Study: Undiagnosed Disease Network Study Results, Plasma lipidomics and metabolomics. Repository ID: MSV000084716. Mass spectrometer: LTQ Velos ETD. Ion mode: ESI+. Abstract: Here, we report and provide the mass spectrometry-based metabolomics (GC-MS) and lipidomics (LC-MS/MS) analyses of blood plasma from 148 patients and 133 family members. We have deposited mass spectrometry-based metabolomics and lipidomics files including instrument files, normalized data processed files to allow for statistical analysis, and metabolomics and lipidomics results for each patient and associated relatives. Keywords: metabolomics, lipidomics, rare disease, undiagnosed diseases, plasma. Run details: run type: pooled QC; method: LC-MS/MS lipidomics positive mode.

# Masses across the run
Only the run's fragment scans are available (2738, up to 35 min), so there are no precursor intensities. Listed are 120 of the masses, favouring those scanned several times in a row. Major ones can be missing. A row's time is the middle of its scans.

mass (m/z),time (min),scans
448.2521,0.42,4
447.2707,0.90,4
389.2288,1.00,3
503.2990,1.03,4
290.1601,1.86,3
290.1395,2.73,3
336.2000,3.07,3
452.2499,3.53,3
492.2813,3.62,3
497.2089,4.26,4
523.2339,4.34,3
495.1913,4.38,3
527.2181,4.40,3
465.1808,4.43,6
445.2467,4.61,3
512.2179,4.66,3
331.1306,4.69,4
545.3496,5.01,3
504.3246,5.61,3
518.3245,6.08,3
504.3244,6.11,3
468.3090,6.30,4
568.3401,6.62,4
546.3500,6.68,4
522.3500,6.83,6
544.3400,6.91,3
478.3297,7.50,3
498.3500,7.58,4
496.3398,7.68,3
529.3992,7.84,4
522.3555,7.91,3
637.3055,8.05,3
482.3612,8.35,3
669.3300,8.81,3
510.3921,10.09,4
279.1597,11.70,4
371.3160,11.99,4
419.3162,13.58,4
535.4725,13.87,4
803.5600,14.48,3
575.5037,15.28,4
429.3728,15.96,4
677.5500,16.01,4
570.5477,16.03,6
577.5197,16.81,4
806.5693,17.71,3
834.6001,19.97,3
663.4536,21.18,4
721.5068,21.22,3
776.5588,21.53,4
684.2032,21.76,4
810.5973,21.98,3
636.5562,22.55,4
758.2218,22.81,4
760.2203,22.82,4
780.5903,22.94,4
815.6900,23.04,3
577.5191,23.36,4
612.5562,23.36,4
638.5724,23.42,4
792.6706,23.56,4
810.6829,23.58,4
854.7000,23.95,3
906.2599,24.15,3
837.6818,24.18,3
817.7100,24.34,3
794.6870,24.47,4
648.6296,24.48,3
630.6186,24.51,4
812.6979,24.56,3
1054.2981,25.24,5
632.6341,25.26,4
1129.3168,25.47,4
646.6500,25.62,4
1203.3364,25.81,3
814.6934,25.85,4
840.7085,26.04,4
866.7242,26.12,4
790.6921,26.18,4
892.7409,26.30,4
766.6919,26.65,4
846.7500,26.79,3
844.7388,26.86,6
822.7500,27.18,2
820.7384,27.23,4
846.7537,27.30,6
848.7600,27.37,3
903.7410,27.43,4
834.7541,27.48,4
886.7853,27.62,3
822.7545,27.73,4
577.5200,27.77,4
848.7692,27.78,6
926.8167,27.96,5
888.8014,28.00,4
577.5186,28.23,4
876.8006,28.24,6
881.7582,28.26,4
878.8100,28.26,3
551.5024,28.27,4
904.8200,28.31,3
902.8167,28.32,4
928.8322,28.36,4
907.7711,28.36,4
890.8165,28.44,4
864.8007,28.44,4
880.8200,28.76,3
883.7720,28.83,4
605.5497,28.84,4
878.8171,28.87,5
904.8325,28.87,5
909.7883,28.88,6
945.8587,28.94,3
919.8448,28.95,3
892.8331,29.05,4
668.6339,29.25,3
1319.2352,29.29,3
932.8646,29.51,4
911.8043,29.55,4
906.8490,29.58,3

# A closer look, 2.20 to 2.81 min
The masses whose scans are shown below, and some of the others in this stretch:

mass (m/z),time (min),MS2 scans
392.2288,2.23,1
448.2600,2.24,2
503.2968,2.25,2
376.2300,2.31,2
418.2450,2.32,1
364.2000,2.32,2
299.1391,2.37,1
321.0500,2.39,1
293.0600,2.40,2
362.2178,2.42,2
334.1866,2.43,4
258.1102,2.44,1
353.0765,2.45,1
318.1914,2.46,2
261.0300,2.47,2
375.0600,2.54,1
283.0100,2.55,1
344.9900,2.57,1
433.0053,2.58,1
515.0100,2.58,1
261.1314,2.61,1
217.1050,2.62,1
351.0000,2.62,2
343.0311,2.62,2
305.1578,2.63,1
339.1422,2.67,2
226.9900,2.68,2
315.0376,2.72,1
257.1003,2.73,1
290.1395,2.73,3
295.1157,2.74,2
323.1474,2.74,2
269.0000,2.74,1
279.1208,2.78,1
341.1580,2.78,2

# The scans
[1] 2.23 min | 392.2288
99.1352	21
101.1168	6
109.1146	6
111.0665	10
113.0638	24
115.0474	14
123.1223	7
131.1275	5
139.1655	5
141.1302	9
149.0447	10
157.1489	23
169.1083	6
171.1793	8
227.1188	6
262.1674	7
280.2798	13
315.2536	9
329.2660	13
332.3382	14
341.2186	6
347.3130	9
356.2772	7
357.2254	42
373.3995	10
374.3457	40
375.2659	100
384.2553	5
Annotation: Ion formula probably C18H34NO8+. This scan alone may not settle the call. Some main peaks are unassigned, so the spectrum may be mixed.

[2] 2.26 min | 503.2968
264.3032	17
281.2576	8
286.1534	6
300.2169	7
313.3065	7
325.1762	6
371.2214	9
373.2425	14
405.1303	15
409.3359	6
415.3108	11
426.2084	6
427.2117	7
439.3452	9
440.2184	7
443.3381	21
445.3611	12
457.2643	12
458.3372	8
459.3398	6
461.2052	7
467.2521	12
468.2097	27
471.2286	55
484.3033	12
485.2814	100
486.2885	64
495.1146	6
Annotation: Ion formula probably C27H44NaO7+.

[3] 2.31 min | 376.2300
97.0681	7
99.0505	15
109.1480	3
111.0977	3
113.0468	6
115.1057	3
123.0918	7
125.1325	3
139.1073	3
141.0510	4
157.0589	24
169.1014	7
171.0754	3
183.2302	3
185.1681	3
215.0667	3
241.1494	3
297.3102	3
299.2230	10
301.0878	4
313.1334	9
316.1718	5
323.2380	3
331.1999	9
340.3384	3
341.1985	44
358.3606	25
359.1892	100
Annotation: Small ions: 169.1014 C13H13+, 123.0918 C7H11N2+.

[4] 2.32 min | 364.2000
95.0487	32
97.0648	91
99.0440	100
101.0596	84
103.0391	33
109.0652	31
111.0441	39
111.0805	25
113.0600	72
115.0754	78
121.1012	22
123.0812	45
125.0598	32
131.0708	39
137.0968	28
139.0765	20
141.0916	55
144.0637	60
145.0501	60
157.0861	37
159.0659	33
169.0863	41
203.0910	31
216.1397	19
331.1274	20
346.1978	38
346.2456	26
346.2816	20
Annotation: Small ions: 157.0861 C8H13O3+, 141.0916 C8H13O2+, 137.0968 C9H13O+, 131.0708 C6H11O3+, 125.0598 C7H9O2+, 123.0812 C8H11O+, 121.1012 C9H13+, 113.0600 C6H9O2+, 111.0805 C7H11O+, 111.0441 C6H7O2+, 109.0652 C7H9O+, 103.0391 C4H7O3+.

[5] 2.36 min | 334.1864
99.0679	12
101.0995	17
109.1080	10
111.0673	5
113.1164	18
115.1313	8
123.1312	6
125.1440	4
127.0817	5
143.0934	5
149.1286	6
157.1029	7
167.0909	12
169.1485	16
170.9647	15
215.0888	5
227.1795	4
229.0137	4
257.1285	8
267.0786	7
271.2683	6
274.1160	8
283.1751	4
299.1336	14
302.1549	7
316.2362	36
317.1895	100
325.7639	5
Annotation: Ion formula probably C15H28NO7+. This scan alone may not settle the call. Some main peaks are unassigned, so the spectrum may be mixed.

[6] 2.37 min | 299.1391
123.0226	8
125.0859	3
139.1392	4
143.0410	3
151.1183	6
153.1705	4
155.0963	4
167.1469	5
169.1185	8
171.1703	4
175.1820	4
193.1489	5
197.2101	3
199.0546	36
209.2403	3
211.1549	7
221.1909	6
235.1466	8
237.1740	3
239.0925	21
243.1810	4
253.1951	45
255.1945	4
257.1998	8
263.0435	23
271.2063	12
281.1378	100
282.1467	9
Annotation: Ion formula probably C17H19N2O3+. This scan alone may not settle the call. Some main peaks are unassigned, so the spectrum may be mixed.

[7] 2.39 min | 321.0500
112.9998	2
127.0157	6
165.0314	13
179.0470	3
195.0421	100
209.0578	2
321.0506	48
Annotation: Formula candidates: C8H19O9P2+ 0.82; C14H15ClNaO5+ 0.14. The first would be C8H18O9P2 as [M+H]+. If C8H19O9P2+: fragments: 195.0421 C6H12O5P+, 165.0314 C5H10O4P+, 127.0157 C2H8O4P+.

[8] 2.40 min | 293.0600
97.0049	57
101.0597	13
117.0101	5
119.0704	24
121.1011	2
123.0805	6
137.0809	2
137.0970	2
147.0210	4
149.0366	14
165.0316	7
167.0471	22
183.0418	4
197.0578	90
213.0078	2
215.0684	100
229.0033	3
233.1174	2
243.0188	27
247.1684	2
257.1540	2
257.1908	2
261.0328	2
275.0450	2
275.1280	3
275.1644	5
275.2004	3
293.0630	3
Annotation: Small ions: 123.0805 C8H11O+.

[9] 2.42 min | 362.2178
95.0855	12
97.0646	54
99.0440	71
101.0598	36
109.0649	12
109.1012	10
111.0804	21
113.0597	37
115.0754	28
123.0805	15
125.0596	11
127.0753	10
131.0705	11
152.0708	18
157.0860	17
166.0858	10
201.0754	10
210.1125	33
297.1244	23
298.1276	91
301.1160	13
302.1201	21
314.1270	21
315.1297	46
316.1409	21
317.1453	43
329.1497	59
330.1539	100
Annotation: The ion is C17H32NO7+. This scan alone may not settle the call.

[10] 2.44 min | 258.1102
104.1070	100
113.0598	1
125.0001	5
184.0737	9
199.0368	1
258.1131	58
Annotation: Formula candidates: C8H21NO6P+ 0.80; C10H21KNO4+ 0.13. If C8H21NO6P+: fragments: 184.0737 C5H15NO4P+, 125.0001 C2H6O4P+, 104.1070 C5H14NO+.

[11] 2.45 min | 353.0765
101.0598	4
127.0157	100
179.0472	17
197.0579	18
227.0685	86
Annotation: C9H23O10P2+; most likely C9H22O10P2 as [M+H]+. No structure assigned. Confidence 0.83.
Ranked candidates for C9H22O10P2 [M+H]+:
  COP(=O)(OC)OCC(CO)(CO)COP(=O)(OC)OC (in silico) 0.18
  other 0.82
Peak formulas, by exact mass:
  m/z 127.0157 C2H8O4P+
  m/z 179.0472 C6H12O4P+
  m/z 197.0579 C6H14O5P+ (C3H9O5P lost)
  m/z 227.0685 C7H16O6P+ (C2H7O4P lost)

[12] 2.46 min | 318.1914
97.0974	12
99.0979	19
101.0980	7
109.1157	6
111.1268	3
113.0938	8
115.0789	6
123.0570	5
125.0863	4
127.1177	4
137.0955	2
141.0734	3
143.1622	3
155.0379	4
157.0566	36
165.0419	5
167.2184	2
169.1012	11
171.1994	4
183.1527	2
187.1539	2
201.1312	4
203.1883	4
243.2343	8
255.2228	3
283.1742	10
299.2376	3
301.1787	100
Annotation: The ion is C15H28NO6+. This scan alone may not settle the call. Some main peaks are unassigned, so the spectrum may be mixed.

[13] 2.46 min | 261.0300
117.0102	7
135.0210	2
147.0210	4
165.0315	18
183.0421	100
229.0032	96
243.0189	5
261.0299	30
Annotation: Reads as metal adduct ion. Confidence 0.72.

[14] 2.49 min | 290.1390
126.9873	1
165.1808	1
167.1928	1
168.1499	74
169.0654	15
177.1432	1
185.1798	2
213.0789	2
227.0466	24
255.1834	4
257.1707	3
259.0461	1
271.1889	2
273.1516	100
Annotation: The ion is C16H20NO4+. This scan alone may not settle the call. Some main peaks are unassigned, so the spectrum may be mixed.

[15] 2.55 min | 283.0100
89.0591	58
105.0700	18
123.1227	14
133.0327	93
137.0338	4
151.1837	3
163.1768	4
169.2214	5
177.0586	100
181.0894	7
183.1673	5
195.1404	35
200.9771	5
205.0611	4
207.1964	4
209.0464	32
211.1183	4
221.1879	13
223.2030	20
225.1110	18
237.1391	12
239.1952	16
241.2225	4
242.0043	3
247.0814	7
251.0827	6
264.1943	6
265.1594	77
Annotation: Small ions: 89.0591 C4H9O2+.

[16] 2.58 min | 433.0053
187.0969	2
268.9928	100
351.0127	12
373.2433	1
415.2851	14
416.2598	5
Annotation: Reads as salt cluster ion (C10H15O10Na6+). This scan alone may not settle the call. Confidence 0.85.

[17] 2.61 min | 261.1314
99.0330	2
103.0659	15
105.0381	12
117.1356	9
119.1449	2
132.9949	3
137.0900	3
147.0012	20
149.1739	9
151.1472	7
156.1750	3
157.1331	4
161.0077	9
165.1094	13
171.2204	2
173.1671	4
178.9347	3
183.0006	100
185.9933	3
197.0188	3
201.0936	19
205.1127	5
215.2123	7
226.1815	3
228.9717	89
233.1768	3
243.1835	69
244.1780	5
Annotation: The ion is C10H22NaO6+. This ion alone may not settle the call. Some main peaks are unassigned, so the spectrum may be mixed.

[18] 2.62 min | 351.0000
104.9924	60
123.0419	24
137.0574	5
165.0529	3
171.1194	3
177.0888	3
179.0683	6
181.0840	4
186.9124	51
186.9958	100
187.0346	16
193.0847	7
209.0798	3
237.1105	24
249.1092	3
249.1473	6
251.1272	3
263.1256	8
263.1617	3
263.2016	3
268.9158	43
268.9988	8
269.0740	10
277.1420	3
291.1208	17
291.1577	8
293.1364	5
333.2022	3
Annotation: Reads as salt cluster ion (C8H12O8Na5+). This scan alone may not settle the call. Confidence 0.88.

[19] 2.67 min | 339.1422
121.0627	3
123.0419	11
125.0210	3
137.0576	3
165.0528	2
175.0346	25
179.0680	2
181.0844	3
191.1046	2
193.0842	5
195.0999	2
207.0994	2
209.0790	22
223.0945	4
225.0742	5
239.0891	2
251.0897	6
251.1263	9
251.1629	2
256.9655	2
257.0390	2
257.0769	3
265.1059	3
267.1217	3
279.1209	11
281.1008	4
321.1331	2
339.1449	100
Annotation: Losses from the precursor: C2H4O2 to 279.1209, C6H10O4 to 193.0842.

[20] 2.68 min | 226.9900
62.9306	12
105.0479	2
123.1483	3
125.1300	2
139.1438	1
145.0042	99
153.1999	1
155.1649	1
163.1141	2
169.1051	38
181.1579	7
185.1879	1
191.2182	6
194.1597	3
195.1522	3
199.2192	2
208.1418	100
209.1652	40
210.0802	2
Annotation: Reads as inorganic or metal-containing ion. This scan alone may not settle the call. Confidence 0.78.

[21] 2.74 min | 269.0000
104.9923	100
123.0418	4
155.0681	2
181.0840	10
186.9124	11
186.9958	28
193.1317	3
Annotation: Ion formula probably C10H7Cl2N4O+. This scan alone may not settle the call. Some main peaks are unassigned, so the spectrum may be mixed.

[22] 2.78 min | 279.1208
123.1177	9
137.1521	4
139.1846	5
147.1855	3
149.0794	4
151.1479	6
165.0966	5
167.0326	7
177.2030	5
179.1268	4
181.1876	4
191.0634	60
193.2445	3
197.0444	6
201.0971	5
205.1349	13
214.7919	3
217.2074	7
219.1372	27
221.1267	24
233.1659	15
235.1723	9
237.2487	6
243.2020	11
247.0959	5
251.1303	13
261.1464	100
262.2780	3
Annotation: Ion formula probably C13H20NaO5+. This scan alone may not settle the call. Some main peaks are unassigned, so the spectrum may be mixed.

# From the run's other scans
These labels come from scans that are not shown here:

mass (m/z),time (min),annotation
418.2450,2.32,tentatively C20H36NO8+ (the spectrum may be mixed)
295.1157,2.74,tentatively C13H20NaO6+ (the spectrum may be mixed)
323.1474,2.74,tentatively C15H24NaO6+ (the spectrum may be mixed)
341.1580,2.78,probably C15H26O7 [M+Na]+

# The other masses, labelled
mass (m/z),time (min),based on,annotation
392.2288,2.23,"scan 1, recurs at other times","tentatively C18H34NO8+ (the spectrum may be mixed) (perhaps background, or a peak's tail)"
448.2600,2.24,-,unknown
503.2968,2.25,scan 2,tentatively C27H44NaO7+
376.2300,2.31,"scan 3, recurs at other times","unknown (perhaps background, or a peak's tail)"
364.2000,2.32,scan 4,unknown
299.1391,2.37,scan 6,tentatively C17H19N2O3+ (the spectrum may be mixed)
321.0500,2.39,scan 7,unknown
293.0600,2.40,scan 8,unknown
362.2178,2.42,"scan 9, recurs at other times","probably C17H32NO7+ (perhaps background, or a peak's tail)"
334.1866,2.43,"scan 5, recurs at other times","tentatively C15H28NO7+ (the spectrum may be mixed) (perhaps background, or a peak's tail)"
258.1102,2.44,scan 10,unknown
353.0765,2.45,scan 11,probably C9H22O10P2 [M+H]+
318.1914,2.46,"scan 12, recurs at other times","probably C15H28NO6+ (the spectrum may be mixed) (perhaps background, or a peak's tail)"
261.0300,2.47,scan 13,probably a metal adduct ion
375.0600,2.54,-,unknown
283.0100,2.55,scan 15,unknown
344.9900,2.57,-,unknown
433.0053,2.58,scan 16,probably a salt cluster ion
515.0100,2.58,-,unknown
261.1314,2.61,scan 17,probably C10H22NaO6+ (the spectrum may be mixed)
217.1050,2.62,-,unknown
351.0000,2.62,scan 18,probably a salt cluster ion
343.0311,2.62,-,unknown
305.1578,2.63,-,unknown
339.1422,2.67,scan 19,unknown
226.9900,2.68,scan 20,probably an inorganic or metal-containing ion
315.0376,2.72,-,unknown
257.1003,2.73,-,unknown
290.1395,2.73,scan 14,probably C16H20NO4+ (the spectrum may be mixed)
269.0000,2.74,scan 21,tentatively C10H7Cl2N4O+ (the spectrum may be mixed)
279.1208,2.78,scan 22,tentatively C13H20NaO5+ (the spectrum may be mixed)